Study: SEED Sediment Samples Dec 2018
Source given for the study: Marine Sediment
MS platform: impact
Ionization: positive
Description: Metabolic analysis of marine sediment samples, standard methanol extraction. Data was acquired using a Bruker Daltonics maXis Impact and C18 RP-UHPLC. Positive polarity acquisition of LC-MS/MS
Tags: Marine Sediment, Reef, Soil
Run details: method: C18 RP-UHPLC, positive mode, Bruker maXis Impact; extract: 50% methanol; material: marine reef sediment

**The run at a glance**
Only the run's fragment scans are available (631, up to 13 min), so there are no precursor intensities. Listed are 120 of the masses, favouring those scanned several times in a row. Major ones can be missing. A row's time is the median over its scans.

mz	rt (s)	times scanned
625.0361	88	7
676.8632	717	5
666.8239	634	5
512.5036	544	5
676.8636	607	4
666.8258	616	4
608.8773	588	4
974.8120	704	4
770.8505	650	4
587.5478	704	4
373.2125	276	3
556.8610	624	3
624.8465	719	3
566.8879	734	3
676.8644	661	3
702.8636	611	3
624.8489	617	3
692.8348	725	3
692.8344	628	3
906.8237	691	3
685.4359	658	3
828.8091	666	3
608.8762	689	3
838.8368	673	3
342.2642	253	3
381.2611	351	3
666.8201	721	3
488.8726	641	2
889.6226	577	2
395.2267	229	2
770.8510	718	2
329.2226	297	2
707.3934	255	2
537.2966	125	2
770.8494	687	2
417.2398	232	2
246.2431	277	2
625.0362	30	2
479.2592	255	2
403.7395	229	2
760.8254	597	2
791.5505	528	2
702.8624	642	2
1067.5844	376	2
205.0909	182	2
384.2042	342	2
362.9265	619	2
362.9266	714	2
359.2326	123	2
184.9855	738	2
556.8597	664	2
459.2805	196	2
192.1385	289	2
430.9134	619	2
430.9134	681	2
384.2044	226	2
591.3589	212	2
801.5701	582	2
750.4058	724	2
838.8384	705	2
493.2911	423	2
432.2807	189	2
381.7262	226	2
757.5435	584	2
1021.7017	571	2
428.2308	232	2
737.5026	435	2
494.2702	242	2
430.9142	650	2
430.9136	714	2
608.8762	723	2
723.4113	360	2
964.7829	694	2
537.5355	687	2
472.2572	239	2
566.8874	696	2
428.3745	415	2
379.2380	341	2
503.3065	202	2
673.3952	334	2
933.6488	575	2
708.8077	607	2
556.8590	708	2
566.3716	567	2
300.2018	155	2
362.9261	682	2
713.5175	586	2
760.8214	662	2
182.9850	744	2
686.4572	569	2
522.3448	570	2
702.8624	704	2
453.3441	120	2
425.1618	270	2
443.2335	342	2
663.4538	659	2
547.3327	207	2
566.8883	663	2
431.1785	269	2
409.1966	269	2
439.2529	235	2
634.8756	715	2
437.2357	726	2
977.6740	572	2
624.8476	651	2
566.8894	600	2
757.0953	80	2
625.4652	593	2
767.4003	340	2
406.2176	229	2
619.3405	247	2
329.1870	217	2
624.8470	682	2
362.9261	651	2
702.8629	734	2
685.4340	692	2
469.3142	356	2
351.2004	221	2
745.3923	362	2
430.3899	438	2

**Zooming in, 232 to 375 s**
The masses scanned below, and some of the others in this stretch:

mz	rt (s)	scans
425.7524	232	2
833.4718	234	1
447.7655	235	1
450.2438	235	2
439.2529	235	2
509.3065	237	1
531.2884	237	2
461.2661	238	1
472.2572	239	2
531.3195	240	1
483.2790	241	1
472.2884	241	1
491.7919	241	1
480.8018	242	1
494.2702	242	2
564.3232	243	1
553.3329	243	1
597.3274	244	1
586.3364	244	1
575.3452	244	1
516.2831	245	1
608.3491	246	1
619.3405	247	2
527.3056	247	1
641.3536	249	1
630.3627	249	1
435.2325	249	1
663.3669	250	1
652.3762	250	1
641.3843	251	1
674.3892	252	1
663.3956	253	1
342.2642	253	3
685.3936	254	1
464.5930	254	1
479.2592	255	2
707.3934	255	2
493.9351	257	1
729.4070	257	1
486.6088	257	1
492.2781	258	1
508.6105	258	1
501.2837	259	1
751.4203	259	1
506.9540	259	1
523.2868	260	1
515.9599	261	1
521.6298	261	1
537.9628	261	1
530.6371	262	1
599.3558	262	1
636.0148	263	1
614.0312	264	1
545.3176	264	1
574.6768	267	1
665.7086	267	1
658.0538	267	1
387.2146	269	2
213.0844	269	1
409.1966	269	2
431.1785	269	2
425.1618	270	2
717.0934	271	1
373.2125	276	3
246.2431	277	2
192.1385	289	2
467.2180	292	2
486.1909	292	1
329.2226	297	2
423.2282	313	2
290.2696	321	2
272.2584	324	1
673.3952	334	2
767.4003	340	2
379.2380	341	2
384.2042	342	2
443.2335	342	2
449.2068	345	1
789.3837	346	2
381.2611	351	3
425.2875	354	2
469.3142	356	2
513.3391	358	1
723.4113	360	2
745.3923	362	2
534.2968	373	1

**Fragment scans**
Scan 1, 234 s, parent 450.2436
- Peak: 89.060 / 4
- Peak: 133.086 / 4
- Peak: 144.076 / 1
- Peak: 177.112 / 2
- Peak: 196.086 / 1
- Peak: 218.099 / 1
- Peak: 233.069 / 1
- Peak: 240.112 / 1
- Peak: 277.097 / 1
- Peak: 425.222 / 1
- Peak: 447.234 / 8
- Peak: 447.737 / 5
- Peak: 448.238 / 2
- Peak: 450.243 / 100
Fragments with one fitting formula: 144.076 C5H10N3O2+, 133.086 C6H13O3+. Formula: undetermined. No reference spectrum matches.

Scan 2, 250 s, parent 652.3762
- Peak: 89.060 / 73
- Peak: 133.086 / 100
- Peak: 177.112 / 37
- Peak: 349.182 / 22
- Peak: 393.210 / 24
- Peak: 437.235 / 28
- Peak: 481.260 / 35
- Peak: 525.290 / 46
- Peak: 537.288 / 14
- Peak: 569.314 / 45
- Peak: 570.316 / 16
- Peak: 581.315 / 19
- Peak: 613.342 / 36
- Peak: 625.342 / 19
Fragments with one fitting formula: 133.086 C6H13O3+, 89.060 C4H9O2+. Formula: undetermined. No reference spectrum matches.

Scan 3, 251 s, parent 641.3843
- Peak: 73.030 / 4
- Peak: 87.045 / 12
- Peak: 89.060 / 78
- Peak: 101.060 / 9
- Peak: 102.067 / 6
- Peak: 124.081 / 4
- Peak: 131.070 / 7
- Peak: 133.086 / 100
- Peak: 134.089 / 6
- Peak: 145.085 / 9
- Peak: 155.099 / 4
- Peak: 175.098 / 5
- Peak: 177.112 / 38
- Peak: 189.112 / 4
Fragments with one fitting formula: 133.086 C6H13O3+, 131.070 C6H11O3+, 101.060 C5H9O2+. Formula: undetermined. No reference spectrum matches.

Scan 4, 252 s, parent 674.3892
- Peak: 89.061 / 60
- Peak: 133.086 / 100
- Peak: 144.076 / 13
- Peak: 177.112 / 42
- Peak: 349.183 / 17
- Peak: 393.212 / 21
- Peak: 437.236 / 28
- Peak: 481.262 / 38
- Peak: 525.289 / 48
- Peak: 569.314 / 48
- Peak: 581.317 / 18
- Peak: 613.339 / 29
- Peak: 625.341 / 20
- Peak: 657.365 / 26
Fragments with one fitting formula: 144.076 C5H10N3O2+, 133.086 C6H13O3+. Formula: undetermined. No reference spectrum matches.

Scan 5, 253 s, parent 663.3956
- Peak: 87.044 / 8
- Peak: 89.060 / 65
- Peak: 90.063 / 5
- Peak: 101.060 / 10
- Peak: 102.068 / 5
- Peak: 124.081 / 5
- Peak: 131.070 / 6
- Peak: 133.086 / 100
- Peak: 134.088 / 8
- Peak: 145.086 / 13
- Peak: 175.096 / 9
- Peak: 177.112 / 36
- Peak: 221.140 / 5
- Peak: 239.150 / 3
Fragments with one fitting formula: 145.086 C7H13O3+, 133.086 C6H13O3+, 131.070 C6H11O3+, 89.060 C4H9O2+, 87.044 C4H7O2+. Formula: undetermined. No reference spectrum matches.

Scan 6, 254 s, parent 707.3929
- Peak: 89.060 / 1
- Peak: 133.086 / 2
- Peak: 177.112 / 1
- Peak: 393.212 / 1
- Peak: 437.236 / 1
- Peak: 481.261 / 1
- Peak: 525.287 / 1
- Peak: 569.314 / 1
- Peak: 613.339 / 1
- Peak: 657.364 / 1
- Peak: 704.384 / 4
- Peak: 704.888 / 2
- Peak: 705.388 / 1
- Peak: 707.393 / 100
Fragments with one fitting formula: 133.086 C6H13O3+, 89.060 C4H9O2+. Formula: undetermined. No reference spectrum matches.

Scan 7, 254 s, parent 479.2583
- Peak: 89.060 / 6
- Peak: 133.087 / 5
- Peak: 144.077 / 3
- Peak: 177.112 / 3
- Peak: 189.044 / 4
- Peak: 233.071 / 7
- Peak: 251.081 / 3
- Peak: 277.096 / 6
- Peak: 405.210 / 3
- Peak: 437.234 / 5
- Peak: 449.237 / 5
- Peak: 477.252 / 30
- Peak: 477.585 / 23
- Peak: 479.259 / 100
Fragments with one fitting formula: 144.077 C5H10N3O2+, 89.060 C4H9O2+. Formula: undetermined. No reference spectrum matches.

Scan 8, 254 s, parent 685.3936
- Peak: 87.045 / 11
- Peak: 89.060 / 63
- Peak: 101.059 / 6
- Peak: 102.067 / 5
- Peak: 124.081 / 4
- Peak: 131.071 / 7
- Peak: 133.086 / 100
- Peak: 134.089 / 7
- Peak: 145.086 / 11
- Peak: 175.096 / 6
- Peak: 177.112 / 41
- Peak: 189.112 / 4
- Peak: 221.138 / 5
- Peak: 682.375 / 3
Fragments with one fitting formula: 133.086 C6H13O3+, 101.059 C5H9O2+. Formula: undetermined. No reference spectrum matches.

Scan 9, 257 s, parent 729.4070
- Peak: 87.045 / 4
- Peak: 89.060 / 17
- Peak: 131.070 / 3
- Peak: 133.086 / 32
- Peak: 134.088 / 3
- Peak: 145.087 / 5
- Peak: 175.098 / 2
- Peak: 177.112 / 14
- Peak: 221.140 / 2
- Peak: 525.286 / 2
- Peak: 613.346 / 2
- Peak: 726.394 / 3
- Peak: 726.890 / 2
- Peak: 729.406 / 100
Fragments with one fitting formula: 133.086 C6H13O3+, 131.070 C6H11O3+. Formula: undetermined. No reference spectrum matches.

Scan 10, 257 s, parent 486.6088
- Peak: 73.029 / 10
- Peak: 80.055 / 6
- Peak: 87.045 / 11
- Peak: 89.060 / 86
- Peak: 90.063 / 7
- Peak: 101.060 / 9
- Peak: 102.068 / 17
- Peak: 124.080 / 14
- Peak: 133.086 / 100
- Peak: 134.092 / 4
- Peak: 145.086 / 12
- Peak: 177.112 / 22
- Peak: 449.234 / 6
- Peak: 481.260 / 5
Fragments with one fitting formula: 145.086 C7H13O3+, 133.086 C6H13O3+, 101.060 C5H9O2+, 89.060 C4H9O2+, 73.029 C3H5O2+. Formula: undetermined. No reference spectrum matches.

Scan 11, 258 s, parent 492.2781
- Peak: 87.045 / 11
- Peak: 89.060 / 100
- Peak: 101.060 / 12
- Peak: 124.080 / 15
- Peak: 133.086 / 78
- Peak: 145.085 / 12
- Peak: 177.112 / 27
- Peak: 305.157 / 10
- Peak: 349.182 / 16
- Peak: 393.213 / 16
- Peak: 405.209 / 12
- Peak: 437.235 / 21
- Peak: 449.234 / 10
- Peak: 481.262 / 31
Tentative composition C21H43NNaO10+. This ion alone may not settle the call.

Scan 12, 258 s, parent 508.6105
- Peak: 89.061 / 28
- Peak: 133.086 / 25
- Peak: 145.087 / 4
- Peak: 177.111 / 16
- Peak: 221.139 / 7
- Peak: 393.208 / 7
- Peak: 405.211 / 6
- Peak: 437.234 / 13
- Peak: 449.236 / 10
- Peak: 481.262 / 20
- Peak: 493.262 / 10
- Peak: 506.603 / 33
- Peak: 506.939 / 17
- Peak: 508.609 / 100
Formula: undetermined. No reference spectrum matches.

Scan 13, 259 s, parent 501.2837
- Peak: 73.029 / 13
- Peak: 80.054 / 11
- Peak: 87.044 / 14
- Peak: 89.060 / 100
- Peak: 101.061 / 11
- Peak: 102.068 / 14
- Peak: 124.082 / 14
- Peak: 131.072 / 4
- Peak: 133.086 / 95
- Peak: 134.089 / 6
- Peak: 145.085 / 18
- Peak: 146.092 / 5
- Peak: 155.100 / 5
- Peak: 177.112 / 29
Fragments with one fitting formula: 89.060 C4H9O2+, 87.044 C4H7O2+. Formula: undetermined. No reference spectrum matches.

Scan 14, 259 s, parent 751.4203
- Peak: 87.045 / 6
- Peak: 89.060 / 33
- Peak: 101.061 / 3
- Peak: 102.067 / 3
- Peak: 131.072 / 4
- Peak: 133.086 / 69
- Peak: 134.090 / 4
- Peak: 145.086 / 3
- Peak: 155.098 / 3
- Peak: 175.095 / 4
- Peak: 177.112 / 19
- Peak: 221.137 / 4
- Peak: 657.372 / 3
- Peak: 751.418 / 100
Fragments with one fitting formula: 133.086 C6H13O3+, 89.060 C4H9O2+, 87.045 C4H7O2+. Formula: undetermined. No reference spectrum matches.

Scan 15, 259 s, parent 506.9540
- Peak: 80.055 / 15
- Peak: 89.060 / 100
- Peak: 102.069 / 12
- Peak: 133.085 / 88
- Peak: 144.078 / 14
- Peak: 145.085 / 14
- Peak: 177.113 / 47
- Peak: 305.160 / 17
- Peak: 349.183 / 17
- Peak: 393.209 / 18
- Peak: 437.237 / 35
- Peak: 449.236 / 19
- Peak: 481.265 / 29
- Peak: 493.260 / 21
Fragments with one fitting formula: 89.060 C4H9O2+. Formula: undetermined. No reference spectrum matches.

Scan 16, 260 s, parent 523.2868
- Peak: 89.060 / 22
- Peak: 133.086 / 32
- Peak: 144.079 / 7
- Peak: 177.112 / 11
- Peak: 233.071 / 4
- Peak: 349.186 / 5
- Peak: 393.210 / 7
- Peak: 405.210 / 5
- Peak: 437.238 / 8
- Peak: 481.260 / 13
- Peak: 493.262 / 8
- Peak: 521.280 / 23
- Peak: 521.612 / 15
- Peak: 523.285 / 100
Fragments with one fitting formula: 133.086 C6H13O3+, 89.060 C4H9O2+. Formula: undetermined. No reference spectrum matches.

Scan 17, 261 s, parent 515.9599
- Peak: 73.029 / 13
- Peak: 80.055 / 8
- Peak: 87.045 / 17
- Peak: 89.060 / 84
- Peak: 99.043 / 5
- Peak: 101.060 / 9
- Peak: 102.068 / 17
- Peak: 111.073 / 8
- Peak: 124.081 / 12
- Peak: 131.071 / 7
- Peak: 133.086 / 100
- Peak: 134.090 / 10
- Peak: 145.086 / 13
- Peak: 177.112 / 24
Fragments with one fitting formula: 145.086 C7H13O3+, 133.086 C6H13O3+, 101.060 C5H9O2+, 73.029 C3H5O2+. Formula: undetermined. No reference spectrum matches.

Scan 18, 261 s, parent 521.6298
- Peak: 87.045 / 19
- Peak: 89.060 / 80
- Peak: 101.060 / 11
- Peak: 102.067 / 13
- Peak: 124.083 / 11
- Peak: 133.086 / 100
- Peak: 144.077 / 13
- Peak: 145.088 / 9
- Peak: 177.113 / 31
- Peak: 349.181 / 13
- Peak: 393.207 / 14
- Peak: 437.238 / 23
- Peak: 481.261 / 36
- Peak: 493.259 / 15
Fragments with one fitting formula: 144.077 C5H10N3O2+, 133.086 C6H13O3+, 101.060 C5H9O2+, 89.060 C4H9O2+. Formula: undetermined. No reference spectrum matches.

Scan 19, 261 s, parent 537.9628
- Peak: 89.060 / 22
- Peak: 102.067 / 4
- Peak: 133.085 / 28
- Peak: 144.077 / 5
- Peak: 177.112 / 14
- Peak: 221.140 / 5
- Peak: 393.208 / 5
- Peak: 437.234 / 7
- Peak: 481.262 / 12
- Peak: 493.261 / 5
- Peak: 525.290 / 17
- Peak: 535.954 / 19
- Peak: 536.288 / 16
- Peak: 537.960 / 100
Fragments with one fitting formula: 144.077 C5H10N3O2+. Formula: undetermined. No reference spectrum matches.

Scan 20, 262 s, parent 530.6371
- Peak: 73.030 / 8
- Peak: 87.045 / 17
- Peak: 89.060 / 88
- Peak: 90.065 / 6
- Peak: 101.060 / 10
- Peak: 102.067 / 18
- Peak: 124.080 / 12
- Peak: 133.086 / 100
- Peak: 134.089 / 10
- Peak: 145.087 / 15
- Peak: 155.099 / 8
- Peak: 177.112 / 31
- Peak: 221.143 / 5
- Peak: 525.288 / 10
Fragments with one fitting formula: 133.086 C6H13O3+, 101.060 C5H9O2+. Formula: undetermined. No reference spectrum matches.

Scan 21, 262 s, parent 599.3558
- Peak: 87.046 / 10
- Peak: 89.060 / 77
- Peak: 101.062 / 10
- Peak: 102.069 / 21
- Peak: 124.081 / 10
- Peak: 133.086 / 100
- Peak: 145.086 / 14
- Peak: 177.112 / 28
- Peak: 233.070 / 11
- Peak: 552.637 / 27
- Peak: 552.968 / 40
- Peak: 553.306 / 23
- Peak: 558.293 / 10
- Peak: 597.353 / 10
Fragments with one fitting formula: 145.086 C7H13O3+, 133.086 C6H13O3+. Formula: undetermined. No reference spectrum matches.

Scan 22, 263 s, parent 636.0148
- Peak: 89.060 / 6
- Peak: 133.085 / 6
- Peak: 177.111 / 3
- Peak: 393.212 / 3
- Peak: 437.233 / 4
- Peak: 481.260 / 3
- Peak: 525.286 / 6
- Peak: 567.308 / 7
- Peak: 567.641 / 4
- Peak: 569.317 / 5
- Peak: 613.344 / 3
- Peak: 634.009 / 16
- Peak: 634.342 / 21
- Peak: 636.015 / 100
Fragments with one fitting formula: 89.060 C4H9O2+. Formula: undetermined. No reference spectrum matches.

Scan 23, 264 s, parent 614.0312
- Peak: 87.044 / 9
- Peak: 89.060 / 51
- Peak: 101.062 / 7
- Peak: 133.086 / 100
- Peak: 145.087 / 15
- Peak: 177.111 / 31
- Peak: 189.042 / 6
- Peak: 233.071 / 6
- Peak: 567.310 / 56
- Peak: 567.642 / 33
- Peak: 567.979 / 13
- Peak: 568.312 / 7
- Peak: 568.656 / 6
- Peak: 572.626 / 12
Fragments with one fitting formula: 133.086 C6H13O3+, 89.060 C4H9O2+, 87.044 C4H7O2+. Formula: undetermined. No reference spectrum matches.

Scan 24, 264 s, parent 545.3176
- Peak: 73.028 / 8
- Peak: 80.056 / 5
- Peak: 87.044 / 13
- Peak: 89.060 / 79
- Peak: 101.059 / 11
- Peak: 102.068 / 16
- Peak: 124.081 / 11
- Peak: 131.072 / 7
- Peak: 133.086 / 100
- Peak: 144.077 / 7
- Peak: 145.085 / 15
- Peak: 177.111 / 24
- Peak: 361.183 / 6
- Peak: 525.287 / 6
Tentative composition C24H49O13+. The call may need more than this one scan.

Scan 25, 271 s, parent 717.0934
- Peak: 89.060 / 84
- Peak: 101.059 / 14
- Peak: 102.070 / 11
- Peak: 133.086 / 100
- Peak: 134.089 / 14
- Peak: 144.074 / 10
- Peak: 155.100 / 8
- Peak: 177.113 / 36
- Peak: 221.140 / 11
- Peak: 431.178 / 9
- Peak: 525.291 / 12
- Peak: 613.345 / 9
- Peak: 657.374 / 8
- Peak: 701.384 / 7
Fragments with one fitting formula: 133.086 C6H13O3+, 101.059 C5H9O2+. Formula: undetermined. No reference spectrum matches.

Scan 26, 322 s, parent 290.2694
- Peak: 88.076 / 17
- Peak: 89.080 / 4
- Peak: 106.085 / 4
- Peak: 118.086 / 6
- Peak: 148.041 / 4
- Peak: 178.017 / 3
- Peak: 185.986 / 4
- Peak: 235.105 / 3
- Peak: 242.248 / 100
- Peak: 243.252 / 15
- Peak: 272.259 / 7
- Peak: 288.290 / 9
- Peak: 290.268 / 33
The ion is C16H36NO3+. This scan alone may not settle the call.

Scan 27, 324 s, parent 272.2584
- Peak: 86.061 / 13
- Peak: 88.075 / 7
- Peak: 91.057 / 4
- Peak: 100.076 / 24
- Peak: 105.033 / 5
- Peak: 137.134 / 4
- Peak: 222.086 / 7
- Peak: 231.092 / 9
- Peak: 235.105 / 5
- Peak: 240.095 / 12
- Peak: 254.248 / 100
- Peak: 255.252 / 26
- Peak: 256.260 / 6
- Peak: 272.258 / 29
Losses from the precursor: H2O to 254.248. Tentative composition C16H34NO2+. This scan alone may not settle the call.

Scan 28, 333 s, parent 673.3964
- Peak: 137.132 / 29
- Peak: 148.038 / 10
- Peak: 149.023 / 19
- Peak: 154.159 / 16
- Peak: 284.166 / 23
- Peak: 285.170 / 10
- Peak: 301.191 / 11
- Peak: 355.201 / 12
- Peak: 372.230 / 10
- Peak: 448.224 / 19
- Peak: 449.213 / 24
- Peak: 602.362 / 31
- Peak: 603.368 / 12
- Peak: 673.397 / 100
Peaks explained: 154.159 C10H20N+, 149.023 C8H5O3+, 137.132 C10H17+. Tentative composition C39H53N4O6+.

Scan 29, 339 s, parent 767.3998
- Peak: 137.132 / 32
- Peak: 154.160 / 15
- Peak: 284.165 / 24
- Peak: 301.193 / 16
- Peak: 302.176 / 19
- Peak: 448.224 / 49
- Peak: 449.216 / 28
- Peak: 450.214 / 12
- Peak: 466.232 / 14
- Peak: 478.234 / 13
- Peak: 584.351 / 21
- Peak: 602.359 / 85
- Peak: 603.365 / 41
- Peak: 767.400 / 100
Fragment formulas: 602.359 C36H48N3O5+, 284.165 C18H22NO2+, 137.132 C10H17+. Likely formula C44H54N4O8 ([M+H]+, ion C44H55N4O8+).

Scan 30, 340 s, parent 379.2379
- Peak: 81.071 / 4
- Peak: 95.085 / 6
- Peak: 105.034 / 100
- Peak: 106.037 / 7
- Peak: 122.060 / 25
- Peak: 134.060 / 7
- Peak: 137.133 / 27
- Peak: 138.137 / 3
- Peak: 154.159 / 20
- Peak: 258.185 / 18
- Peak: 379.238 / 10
Assigned ions: 154.159 C10H20N+, 137.133 C10H17+, 122.060 C7H8NO+, 105.034 C7H5O+. [M+H]+ of C24H30N2O2; best candidate, uncertain: N-[(5-benzamido-1,3,3-trimethylcyclohexyl)methyl]benzamide, CC1(C)CC(NC(=O)c2ccccc2)CC(C)(CNC(=O)c2ccccc2)C1. Class: Benzene and substituted derivatives.
Chance of each structure for C24H30N2O2 [M+H]+: N-[(5-benzamido-1,3,3-trimethylcyclohexyl)methyl]benzamide, CC1(C)CC(NC(=O)c2ccccc2)CC(C)(CNC(=O)c2ccccc2)C1 65% | N-[4-(2-benzamidopropan-2-yl)-1-methylcyclohexyl]benzamide, CC1(NC(=O)c2ccccc2)CCC(C(C)(C)NC(=O)c2ccccc2)CC1 4% | something else 31%

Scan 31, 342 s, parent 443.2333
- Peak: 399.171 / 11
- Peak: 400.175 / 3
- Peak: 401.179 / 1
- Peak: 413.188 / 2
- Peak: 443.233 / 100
The ion is C28H31N2O3+. Class: Benzopyrans. This scan alone may not settle the call.

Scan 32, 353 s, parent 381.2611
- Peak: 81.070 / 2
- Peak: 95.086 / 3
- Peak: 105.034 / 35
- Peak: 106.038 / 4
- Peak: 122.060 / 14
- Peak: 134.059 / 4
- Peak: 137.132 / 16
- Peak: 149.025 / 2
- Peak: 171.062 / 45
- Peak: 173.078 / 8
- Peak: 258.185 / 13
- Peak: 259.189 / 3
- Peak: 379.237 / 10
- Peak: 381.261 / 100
Fragments with one fitting formula: 137.132 C10H17+, 122.060 C7H8NO+, 81.070 C6H9+. Formula: undetermined. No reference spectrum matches.

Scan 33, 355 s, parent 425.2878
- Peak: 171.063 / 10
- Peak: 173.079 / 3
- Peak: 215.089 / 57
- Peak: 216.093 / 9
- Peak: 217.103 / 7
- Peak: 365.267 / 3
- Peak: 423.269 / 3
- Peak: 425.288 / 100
Assigned product ions: 215.089 C8H16NaO5+, 173.079 C6H14NaO4+, 171.063 C6H12NaO4+. Likely formula C22H42O6 ([M+Na]+, ion C22H42NaO6+).

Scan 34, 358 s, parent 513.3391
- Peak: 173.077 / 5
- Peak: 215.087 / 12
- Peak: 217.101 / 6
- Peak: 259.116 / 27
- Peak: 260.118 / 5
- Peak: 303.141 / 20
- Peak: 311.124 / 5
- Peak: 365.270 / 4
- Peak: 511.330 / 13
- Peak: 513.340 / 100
Peaks explained: 303.141 C12H24NaO7+, 259.116 C12H19O6+, 173.077 C6H14NaO4+. Tentative composition C26H50NaO8+.

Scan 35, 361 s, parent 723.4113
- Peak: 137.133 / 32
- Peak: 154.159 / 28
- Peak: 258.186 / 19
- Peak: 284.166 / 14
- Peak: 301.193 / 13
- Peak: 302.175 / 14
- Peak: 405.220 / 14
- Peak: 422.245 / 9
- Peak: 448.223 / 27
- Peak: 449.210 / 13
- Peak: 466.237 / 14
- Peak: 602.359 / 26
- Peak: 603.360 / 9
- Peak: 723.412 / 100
Assigned ions: 602.359 C36H48N3O5+, 448.223 C26H30N3O4+, 405.220 C30H29O+, 302.175 C18H24NO3+, 154.159 C10H20N+, 137.133 C10H17+. Likely formula C43H54N4O6 ([M+H]+, ion C43H55N4O6+).

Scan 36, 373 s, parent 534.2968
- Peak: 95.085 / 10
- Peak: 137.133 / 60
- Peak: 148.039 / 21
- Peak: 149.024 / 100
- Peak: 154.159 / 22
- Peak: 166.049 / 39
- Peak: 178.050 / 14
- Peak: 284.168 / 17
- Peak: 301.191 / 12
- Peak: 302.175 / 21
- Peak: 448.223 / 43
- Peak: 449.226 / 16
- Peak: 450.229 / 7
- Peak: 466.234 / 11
Losses from the precursor: C5H8 to 466.234. Fragments with one fitting formula: 154.159 C10H20N+, 137.133 C10H17+, 95.085 C7H11+. Formula: undetermined. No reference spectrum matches.

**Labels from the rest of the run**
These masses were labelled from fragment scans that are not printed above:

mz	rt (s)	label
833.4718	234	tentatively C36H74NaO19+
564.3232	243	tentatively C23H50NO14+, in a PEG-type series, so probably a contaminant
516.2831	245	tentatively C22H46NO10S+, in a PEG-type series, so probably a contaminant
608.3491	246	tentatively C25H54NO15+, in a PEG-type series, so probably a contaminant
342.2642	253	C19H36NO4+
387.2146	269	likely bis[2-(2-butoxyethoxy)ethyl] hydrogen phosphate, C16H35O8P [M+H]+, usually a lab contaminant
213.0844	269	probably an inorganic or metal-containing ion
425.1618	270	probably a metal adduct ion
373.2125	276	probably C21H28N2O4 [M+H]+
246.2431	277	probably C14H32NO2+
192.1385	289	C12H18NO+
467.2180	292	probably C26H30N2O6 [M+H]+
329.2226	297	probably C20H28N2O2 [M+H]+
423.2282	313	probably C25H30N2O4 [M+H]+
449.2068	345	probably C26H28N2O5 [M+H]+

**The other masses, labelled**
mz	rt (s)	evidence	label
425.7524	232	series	probably an ethoxylated polymer, in a series 44.026 Da apart in neutral mass
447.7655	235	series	probably an ethoxylated polymer, in a series 44.026 Da apart in neutral mass
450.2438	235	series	probably an ethoxylated polymer, in a series 44.026 Da apart in neutral mass
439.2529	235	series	probably an ethoxylated polymer, in a series 44.026 Da apart in neutral mass
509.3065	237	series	probably an ethoxylated polymer, in a series 44.026 Da apart in neutral mass
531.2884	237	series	probably an ethoxylated polymer, in a series 44.026 Da apart in neutral mass
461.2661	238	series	probably an ethoxylated polymer, in a series 44.026 Da apart in neutral mass
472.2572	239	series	probably an ethoxylated polymer, in a series 44.026 Da apart in neutral mass
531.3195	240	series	probably an ethoxylated polymer, in a series 44.026 Da apart in neutral mass
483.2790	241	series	probably an ethoxylated polymer, in a series 44.026 Da apart in neutral mass
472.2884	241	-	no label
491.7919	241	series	probably an ethoxylated polymer, in a series 44.026 Da apart in neutral mass
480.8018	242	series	probably an ethoxylated polymer, in a series 44.026 Da apart in neutral mass
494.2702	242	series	probably an ethoxylated polymer, in a series 44.026 Da apart in neutral mass
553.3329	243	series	probably an ethoxylated polymer, in a series 44.026 Da apart in neutral mass
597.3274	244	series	probably an ethoxylated polymer, in a series 44.026 Da apart in neutral mass
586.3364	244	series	probably an ethoxylated polymer, in a series 44.026 Da apart in neutral mass
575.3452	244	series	probably an ethoxylated polymer, in a series 44.026 Da apart in neutral mass
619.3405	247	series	probably an ethoxylated polymer, in a series 44.026 Da apart in neutral mass
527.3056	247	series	probably an ethoxylated polymer, in a series 44.026 Da apart in neutral mass
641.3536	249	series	probably an ethoxylated polymer, in a series 44.026 Da apart in neutral mass
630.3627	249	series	probably an ethoxylated polymer, in a series 44.026 Da apart in neutral mass
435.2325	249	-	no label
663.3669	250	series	probably an ethoxylated polymer, in a series 44.026 Da apart in neutral mass
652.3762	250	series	probably an ethoxylated polymer, in a series 44.026 Da apart in neutral mass
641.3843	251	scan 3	no label
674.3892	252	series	probably an ethoxylated polymer, in a series 44.026 Da apart in neutral mass
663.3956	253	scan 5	no label
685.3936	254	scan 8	no label
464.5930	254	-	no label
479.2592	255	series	probably an ethoxylated polymer, in a series 44.026 Da apart in neutral mass
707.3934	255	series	probably an ethoxylated polymer, in a series 44.026 Da apart in neutral mass
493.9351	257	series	probably an ethoxylated polymer, in a series 44.026 Da apart in neutral mass
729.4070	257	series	probably an ethoxylated polymer, in a series 44.026 Da apart in neutral mass
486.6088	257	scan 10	no label
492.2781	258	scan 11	tentatively C21H43NNaO10+
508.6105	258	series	probably an ethoxylated polymer, in a series 44.026 Da apart in neutral mass
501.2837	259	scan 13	no label
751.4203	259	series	probably an ethoxylated polymer, in a series 44.026 Da apart in neutral mass
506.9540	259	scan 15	no label
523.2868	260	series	probably an ethoxylated polymer, in a series 44.026 Da apart in neutral mass
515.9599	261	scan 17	no label
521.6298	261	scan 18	no label
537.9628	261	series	probably an ethoxylated polymer, in a series 44.026 Da apart in neutral mass
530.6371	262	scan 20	no label
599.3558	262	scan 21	no label
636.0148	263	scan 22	no label
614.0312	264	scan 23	no label
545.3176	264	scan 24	tentatively C24H49O13+
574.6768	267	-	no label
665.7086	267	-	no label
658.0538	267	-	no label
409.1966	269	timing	probably [M+Na]+ of the molecule that gives 387.2146 (C16H35O8P), usually a lab contaminant
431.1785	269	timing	probably [M+2Na-H]+ of the molecule that gives 387.2146 (C16H35O8P), usually a lab contaminant
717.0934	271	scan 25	no label
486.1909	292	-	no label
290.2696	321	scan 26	probably C16H36NO3+
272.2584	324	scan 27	tentatively C16H34NO2+
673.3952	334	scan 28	tentatively C39H53N4O6+
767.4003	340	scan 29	probably C44H54N4O8 [M+H]+
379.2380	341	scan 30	tentatively N-[(5-benzamido-1,3,3-trimethylcyclohexyl)methyl]benzamide, C24H30N2O2 [M+H]+, usually a lab contaminant
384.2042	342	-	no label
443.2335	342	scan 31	probably C28H31N2O3+
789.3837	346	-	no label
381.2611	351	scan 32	no label
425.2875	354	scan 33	probably C22H42O6 [M+Na]+
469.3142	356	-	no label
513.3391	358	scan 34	tentatively C26H50NaO8+
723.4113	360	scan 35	probably C43H54N4O6 [M+H]+
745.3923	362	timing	probably [M+Na]+ of the molecule that gives 723.4113 (C43H54N4O6)
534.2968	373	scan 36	no label

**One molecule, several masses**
- At 269 s, 3 masses probably come from one molecule, likely bis[2-(2-butoxyethoxy)ethyl] hydrogen phosphate (C16H35O8P), usually a lab contaminant: 387.2146 [M+H]+, 409.1966 [M+Na]+ and 431.1785 [M+2Na-H]+.
- At 360 s, 2 masses probably come from one molecule, C43H54N4O6: 723.4113 [M+H]+ and 745.3923 [M+Na]+.